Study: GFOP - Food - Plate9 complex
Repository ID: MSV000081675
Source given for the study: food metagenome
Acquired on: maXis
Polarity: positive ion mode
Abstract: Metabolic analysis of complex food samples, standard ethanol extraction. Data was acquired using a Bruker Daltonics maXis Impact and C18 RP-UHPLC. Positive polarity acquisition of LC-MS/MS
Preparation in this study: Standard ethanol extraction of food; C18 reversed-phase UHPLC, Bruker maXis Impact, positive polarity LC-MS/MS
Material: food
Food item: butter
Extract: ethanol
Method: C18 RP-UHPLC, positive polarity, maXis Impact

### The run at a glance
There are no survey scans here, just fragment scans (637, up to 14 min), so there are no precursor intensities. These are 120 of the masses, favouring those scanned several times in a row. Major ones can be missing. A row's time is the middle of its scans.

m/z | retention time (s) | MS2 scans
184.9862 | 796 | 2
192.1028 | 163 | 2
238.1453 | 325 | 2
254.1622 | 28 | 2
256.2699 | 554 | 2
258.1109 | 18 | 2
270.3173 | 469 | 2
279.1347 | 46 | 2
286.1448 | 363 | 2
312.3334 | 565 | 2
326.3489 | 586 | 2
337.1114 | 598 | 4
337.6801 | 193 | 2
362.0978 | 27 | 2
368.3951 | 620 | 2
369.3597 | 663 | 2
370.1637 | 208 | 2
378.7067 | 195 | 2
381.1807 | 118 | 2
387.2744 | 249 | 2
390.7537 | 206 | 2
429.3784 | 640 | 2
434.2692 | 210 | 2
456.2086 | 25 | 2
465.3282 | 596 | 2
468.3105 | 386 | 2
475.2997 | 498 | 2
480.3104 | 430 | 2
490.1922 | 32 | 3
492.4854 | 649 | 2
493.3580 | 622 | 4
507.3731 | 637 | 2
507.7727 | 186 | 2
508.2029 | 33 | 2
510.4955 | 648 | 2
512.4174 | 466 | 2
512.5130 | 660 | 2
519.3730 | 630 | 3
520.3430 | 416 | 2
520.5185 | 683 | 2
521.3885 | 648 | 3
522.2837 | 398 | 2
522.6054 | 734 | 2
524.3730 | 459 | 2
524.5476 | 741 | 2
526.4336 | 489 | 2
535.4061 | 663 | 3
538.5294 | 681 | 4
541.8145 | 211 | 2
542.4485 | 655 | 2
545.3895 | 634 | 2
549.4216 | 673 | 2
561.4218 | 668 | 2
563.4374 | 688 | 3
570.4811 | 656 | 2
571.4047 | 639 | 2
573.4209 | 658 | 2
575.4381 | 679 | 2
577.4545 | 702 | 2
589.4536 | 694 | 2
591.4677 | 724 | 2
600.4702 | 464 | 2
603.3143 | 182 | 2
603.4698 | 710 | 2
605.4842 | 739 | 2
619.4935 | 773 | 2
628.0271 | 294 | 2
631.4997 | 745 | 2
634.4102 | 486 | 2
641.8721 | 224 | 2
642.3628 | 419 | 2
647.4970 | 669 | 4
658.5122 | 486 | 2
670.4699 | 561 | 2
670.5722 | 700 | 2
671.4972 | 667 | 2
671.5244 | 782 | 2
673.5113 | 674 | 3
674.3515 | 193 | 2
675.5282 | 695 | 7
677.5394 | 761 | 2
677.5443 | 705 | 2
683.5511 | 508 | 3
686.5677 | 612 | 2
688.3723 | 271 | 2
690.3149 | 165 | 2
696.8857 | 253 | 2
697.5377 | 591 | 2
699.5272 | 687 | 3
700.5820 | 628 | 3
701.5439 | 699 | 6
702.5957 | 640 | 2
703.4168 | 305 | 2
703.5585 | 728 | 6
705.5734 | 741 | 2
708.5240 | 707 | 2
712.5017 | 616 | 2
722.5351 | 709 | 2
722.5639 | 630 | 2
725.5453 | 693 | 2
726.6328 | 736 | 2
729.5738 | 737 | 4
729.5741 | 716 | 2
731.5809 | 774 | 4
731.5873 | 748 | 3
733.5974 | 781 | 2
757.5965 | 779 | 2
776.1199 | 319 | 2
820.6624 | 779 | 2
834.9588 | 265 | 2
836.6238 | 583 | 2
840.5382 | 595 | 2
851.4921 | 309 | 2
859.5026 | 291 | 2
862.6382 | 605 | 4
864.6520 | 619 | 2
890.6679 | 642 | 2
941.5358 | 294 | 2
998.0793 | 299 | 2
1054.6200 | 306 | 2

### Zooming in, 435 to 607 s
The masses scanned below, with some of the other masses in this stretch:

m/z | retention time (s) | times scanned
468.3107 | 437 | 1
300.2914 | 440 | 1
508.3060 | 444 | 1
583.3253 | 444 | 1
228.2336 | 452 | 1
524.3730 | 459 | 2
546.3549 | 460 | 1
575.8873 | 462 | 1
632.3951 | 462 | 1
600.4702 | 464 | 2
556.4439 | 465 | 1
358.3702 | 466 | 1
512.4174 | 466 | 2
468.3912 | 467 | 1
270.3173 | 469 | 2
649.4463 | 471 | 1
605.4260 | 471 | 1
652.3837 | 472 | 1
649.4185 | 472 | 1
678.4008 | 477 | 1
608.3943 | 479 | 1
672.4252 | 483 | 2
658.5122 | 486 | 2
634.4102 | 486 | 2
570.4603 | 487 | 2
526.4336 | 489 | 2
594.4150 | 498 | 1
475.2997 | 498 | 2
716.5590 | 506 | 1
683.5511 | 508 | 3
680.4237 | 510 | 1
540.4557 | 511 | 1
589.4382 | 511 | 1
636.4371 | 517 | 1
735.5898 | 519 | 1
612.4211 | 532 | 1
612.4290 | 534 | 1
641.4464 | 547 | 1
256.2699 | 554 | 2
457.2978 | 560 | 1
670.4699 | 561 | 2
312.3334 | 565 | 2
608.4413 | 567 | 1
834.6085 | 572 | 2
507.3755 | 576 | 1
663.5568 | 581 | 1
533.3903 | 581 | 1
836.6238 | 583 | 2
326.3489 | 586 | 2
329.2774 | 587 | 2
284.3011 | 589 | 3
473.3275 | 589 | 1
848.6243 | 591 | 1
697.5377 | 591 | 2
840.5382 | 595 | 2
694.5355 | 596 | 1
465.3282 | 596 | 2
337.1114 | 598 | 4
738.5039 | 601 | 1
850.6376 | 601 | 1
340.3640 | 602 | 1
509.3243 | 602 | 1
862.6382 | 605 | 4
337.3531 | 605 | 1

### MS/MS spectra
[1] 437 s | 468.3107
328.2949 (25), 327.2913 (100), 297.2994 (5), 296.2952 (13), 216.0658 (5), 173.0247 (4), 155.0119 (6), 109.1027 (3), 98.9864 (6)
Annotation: Lipid: LPE 17:0 (C22H46NO7P, [M+H]+).
Peak formulas, by exact mass:
- 327.2913 = C20H39O3+
- 155.0119 = C3H8O5P+

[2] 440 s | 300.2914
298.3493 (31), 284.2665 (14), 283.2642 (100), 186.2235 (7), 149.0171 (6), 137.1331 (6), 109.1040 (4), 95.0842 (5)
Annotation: Ion formula C18H38NO2+; adduct and structure open. Estimated probability 0.99.
Peak formulas, by exact mass:
- 283.2642 = C18H35O2+ (loss of NH3)
- 186.2235 = C12H28N+
- 137.1331 = C10H17+

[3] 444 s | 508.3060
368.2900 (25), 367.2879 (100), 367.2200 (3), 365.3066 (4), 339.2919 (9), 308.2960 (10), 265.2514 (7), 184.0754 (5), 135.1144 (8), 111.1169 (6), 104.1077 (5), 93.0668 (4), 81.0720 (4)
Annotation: C24H47NO8P+; most likely C24H46NO8P as [M+H]+. No structure assigned. Estimated probability 0.95. Class: Glycerophospholipids.
Peak formulas, by exact mass:
- 367.2879 = C22H39O4+
- 365.3066 = C23H41O3+
- 339.2919 = C21H39O3+
- 308.2960 = C20H38NO+
- 184.0754 = C5H15NO4P+
- 111.1169 = C8H15+
- 104.1077 = C5H14NO+
Chance of each structure for C24H46NO8P [M+H]+:
- CCCCCCCCC=CCCCCCCCC(=O)OCC(COP(=O)(O)OCCN)OC=O (in silico) (7%)
- CCCCCCCCC=CCCCCCCCC(=O)OC(COC=O)COP(=O)(O)OCCN (in silico) (4%)
- not listed (89%)

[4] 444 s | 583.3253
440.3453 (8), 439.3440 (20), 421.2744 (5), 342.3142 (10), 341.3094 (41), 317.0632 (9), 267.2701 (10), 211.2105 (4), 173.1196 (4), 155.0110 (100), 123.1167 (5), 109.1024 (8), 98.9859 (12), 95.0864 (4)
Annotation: Likely the lipid LPI 18:0 (C27H53O12P, [M+H-H2O]+). Estimated probability 0.77.
Peak formulas, by exact mass:
- 439.3440 = C26H47O5+
- 421.2744 = C21H42O6P+
- 267.2701 = C18H35O+
- 155.0110 = C3H8O5P+
- 123.1167 = C9H15+
- 109.1024 = C8H13+
- 95.0864 = C7H11+

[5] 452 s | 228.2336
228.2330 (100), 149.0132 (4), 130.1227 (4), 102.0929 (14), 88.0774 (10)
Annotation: C14H30NO+; most likely C14H29NO as [M+H]+. No structure assigned. Estimated probability 0.91.
Peak formulas, by exact mass:
- 228.2330 = C14H30NO+ precursor
- 130.1227 = C7H16NO+ (loss of C7H14)
- 102.0929 = C5H12NO+

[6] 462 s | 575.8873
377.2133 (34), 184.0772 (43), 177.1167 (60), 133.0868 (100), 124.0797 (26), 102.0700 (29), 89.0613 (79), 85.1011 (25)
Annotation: Fragments with one fitting formula: 133.0868 C6H13O3+, 85.1011 C6H13+. No formula scored well. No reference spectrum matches.

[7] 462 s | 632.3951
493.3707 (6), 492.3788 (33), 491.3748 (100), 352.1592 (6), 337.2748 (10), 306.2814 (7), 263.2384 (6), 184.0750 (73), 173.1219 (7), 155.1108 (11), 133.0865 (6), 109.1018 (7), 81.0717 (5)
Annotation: Ion formula C32H59NO9P+; adduct and structure open. Estimated probability 0.97. Class: Glycerophospholipids.
Peak formulas, by exact mass:
- 491.3748 = C30H51O5+
- 337.2748 = C21H37O3+
- 306.2814 = C20H36NO+
- 263.2384 = C18H31O+
- 184.0750 = C5H15NO4P+
- 109.1018 = C8H13+

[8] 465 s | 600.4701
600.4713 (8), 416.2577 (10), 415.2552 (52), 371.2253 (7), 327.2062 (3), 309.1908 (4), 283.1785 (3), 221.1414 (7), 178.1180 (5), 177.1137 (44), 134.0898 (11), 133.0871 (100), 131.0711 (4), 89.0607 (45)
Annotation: [M+NH4]+ of C30H62O10; probably Polidocanol, CCCCCCCCCCCCOCCOCCOCCOCCOCCOCCOCCOCCOCCO or a near isomer. Estimated probability 0.73. Class: Organooxygen compounds.
Peak formulas, by exact mass:
- 600.4713 = C30H66NO10+ precursor
- 415.2552 = C18H39O10+
- 177.1137 = C8H17O4+
- 133.0871 = C6H13O3+
- 89.0607 = C4H9O2+

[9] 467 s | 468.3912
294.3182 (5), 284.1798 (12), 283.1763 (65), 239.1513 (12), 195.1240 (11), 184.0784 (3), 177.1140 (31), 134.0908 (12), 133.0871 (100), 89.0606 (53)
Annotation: C24H54NO7+; most likely C24H50O7 as [M+NH4]+. No structure assigned. Estimated probability 0.94. Class: Organooxygen compounds.
Peak formulas, by exact mass:
- 283.1763 = C12H27O7+
- 239.1513 = C10H23O6+
- 195.1240 = C8H19O5+

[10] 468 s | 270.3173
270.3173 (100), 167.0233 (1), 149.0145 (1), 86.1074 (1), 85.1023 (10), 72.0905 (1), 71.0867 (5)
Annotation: Ion formula C18H40N+; adduct and structure open. Estimated probability 1.00. Class: Organonitrogen compounds.
Peak formulas, by exact mass:
- 270.3173 = C18H40N+ precursor
- 85.1023 = C6H13+
- 71.0867 = C5H11+

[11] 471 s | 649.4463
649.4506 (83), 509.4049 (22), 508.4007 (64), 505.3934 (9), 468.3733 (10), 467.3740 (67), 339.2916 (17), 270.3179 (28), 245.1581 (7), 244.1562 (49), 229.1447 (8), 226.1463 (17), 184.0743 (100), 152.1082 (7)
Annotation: Fragments with one fitting formula: 152.1082 C9H14NO+. No formula scored well. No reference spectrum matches.

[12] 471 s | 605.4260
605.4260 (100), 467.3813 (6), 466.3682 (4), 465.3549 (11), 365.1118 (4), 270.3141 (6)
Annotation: Tentative composition C30H62NaO10+. Another ion of the same compound would help confirm this.

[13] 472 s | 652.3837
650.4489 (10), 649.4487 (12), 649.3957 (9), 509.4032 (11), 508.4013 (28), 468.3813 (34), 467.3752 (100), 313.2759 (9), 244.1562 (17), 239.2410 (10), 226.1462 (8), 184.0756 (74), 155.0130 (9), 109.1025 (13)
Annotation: A weak lead: PS 25:1;O, C31H58NO11P, [M+H]+. Estimated probability 0.56.
Peak formulas, by exact mass:
- 508.4013 = C30H54NO5+
- 467.3752 = C28H51O5+
- 313.2759 = C19H37O3+
- 244.1562 = C12H22NO4+
- 226.1462 = C12H20NO3+
- 109.1025 = C8H13+

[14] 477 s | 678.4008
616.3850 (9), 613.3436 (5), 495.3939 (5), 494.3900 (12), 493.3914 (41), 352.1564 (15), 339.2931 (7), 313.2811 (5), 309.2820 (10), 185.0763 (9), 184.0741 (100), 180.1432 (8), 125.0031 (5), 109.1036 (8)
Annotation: A weak lead: PS 27:2;O, C33H60NO11P, [M+H]+. Estimated probability 0.70.
Peak formulas, by exact mass:
- 494.3900 = C30H55O3P+•
- 493.3914 = C30H53O5+
- 352.1564 = C21H22NO4+
- 339.2931 = C21H39O3+
- 309.2820 = C20H37O2+
- 184.0741 = C5H15NO4P+

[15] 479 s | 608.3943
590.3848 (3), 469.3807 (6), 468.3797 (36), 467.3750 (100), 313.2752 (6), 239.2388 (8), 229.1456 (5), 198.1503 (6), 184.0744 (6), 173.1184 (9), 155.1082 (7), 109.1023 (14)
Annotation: Ion formula C30H59NO9P+; adduct and structure open. Estimated probability 1.00. Class: Glycerophospholipids.
Peak formulas, by exact mass:
- 467.3750 = C28H51O5+
- 313.2752 = C19H37O3+
- 239.2388 = C16H31O+
- 229.1456 = C12H21O4+
- 198.1503 = C11H20NO2+
- 184.0744 = C5H15NO4P+
- 173.1184 = C9H17O3+
- 155.1082 = C9H15O2+
- 109.1023 = C8H13+

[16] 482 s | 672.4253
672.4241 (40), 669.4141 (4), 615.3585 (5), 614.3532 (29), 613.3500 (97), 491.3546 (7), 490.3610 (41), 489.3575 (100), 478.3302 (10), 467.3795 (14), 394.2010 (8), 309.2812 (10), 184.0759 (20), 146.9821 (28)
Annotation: [M+Na]+ of PC 25:1;O, C33H64NO9P. Estimated probability 0.96.
Peak formulas, by exact mass:
- 672.4241 = C33H64NNaO9P+ precursor
- 613.3500 = C30H55NaO9P+ (loss of C3H9N)
- 489.3575 = C28H50NaO5+
- 394.2010 = C17H33NO7P+
- 309.2812 = C20H37O2+
- 184.0759 = C12H10NO+
- 146.9821 = C2H5NaO4P+

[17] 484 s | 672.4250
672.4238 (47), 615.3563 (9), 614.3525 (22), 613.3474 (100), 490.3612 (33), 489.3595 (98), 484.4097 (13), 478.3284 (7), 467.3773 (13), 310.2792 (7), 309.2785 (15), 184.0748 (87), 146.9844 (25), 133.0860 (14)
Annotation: Ion formula C33H64NNaO9P+; adduct and structure open. Estimated probability 0.99. Class: Glycerophospholipids.
Peak formulas, by exact mass:
- 672.4238 = C33H64NNaO9P+ precursor
- 478.3284 = C22H50NNaO6P+
- 467.3773 = C28H51O5+
- 309.2785 = C18H38NaO2+
- 146.9844 = C4H4O4P+

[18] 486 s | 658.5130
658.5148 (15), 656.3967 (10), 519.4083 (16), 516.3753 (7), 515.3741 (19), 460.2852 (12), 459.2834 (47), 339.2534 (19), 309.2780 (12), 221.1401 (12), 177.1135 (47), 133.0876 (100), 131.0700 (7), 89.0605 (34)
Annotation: C33H72NO11+; most likely C33H68O11 as [M+NH4]+. No structure assigned. A better scan would help confirm this. Estimated probability 0.85.
Peak formulas, by exact mass:
- 658.5148 = C33H72NO11+ precursor
- 459.2834 = C20H43O11+
- 221.1401 = C10H21O5+
- 177.1135 = C8H17O4+
- 133.0876 = C6H13O3+
- 89.0605 = C4H9O2+
Chance of each structure for C33H68O11 [M+NH4]+:
- CCCCCCCCCCCC(C)OCCOCCOCCOCCOCCOCCOCCOCCOCCOCCO (11%)
- C13-Alcohol-10-ethoxylate, CCCCCCCCCCCCCOCCOCCOCCOCCOCCOCCOCCOCCOCCOCCO (9%)
- not listed (80%)

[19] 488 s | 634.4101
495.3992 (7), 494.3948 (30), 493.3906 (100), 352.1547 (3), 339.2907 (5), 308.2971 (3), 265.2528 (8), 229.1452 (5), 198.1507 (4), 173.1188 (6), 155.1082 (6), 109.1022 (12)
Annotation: Ion formula C32H61NO9P+; adduct and structure open. Estimated probability 0.98.
Peak formulas, by exact mass:
- 493.3906 = C30H53O5+
- 339.2907 = C21H39O3+
- 229.1452 = C12H21O4+
- 173.1188 = C9H17O3+
- 155.1082 = C9H15O2+
- 109.1022 = C8H13+

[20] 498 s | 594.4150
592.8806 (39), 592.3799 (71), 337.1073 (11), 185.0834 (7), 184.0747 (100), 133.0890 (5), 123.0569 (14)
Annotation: C30H61NO8P+; most likely C30H60NO8P as [M+H]+. No structure assigned.

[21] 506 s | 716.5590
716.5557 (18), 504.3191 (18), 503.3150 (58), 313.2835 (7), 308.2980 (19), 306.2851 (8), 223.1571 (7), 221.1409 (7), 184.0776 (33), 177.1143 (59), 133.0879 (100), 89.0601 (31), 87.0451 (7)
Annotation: Fragments with one fitting formula: 89.0601 C4H9O2+, 87.0451 C4H7O2+. No formula scored well. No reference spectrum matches.

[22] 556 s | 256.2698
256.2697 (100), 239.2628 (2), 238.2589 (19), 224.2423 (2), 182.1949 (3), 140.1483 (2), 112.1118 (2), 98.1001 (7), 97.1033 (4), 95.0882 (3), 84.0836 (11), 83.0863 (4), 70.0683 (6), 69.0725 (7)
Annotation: Losses from the precursor: H2O to 238.2589. No formula scored well. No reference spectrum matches.

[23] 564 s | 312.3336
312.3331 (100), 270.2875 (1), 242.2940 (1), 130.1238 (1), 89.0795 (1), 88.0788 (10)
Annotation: Losses from the precursor: C3H6 to 270.2875. No formula scored well. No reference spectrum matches.

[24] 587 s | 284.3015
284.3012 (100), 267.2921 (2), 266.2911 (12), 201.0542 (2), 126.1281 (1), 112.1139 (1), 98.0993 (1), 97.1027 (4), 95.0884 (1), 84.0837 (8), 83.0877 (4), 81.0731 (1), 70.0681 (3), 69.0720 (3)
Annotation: Losses from the precursor: H2O to 266.2911. No formula scored well. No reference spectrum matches.

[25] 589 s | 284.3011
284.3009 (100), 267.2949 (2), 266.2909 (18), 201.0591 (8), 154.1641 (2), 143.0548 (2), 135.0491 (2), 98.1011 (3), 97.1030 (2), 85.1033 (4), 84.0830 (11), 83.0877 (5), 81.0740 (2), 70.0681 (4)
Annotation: Losses from the precursor: H2O to 266.2909. No formula scored well. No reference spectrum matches.

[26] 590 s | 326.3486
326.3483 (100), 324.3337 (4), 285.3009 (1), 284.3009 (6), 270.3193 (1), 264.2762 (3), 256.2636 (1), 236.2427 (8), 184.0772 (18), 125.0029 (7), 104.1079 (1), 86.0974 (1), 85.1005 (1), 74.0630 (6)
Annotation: Fragments with one fitting formula: 104.1079 C5H14NO+, 86.0974 C5H12N+. No formula scored well. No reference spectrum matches.

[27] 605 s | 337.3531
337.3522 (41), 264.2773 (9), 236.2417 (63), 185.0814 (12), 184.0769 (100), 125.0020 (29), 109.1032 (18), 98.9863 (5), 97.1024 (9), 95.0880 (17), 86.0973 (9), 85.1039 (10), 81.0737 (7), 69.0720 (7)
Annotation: Fragments with one fitting formula: 97.1024 C7H13+, 86.0973 C5H12N+. No formula scored well. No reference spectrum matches.

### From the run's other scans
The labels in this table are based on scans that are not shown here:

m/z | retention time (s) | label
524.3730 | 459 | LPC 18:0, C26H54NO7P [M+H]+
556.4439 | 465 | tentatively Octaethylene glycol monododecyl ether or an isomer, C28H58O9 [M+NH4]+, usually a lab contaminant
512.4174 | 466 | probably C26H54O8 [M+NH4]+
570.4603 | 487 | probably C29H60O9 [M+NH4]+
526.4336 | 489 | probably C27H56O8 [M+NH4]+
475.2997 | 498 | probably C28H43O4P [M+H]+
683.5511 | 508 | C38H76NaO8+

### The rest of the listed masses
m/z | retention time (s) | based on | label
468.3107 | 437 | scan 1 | LPE 17:0, C22H46NO7P [M+H]+
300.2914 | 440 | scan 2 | C18H38NO2+
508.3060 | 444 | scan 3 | probably C24H46NO8P [M+H]+
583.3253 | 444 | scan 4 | likely LPI 18:0, C27H53O12P [M+H-H2O]+
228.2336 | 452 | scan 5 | probably C14H29NO [M+H]+
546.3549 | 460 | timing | probably [M+Na]+ of the molecule that gives 524.3730 (LPC 18:0)
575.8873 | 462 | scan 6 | unassigned
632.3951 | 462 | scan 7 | C32H59NO9P+
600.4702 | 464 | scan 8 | likely Polidocanol or an isomer, C30H62O10 [M+NH4]+, usually a lab contaminant
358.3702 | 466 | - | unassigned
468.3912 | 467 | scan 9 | probably C24H50O7 [M+NH4]+
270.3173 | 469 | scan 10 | C18H40N+
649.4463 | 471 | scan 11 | unassigned
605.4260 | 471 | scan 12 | tentatively C30H62NaO10+
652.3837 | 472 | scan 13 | tentatively PS 25:1;O, C31H58NO11P [M+H]+
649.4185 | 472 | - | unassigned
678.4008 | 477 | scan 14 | tentatively PS 27:2;O, C33H60NO11P [M+H]+
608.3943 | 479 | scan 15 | C30H59NO9P+
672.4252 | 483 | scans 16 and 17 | PC 25:1;O, C33H64NO9P [M+Na]+
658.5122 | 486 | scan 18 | probably C33H68O11 [M+NH4]+
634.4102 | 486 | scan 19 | C32H61NO9P+
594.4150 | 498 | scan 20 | probably C30H60NO8P [M+H]+
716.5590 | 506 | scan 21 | unassigned
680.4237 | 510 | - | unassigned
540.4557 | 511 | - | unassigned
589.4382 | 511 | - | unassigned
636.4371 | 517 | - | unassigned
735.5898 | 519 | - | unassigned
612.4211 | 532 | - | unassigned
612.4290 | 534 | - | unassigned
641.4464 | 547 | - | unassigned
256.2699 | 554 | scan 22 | unassigned
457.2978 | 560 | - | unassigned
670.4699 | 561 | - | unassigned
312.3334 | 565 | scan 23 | unassigned
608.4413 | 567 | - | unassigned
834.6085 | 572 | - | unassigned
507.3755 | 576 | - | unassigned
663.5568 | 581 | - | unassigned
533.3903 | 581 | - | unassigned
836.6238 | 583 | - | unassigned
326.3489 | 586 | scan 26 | unassigned
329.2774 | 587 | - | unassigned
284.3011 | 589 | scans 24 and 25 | unassigned
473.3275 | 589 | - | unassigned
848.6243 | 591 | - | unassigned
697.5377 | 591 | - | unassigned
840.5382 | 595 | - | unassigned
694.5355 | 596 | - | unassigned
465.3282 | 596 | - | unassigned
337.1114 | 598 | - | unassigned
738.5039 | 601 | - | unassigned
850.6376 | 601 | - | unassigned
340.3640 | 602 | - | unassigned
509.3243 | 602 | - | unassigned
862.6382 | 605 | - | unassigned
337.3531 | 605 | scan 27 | unassigned

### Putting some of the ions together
- At 459 s, 2 masses probably come from one molecule, LPC 18:0 (C26H54NO7P): 524.3730 [M+H]+ and 546.3549 [M+Na]+.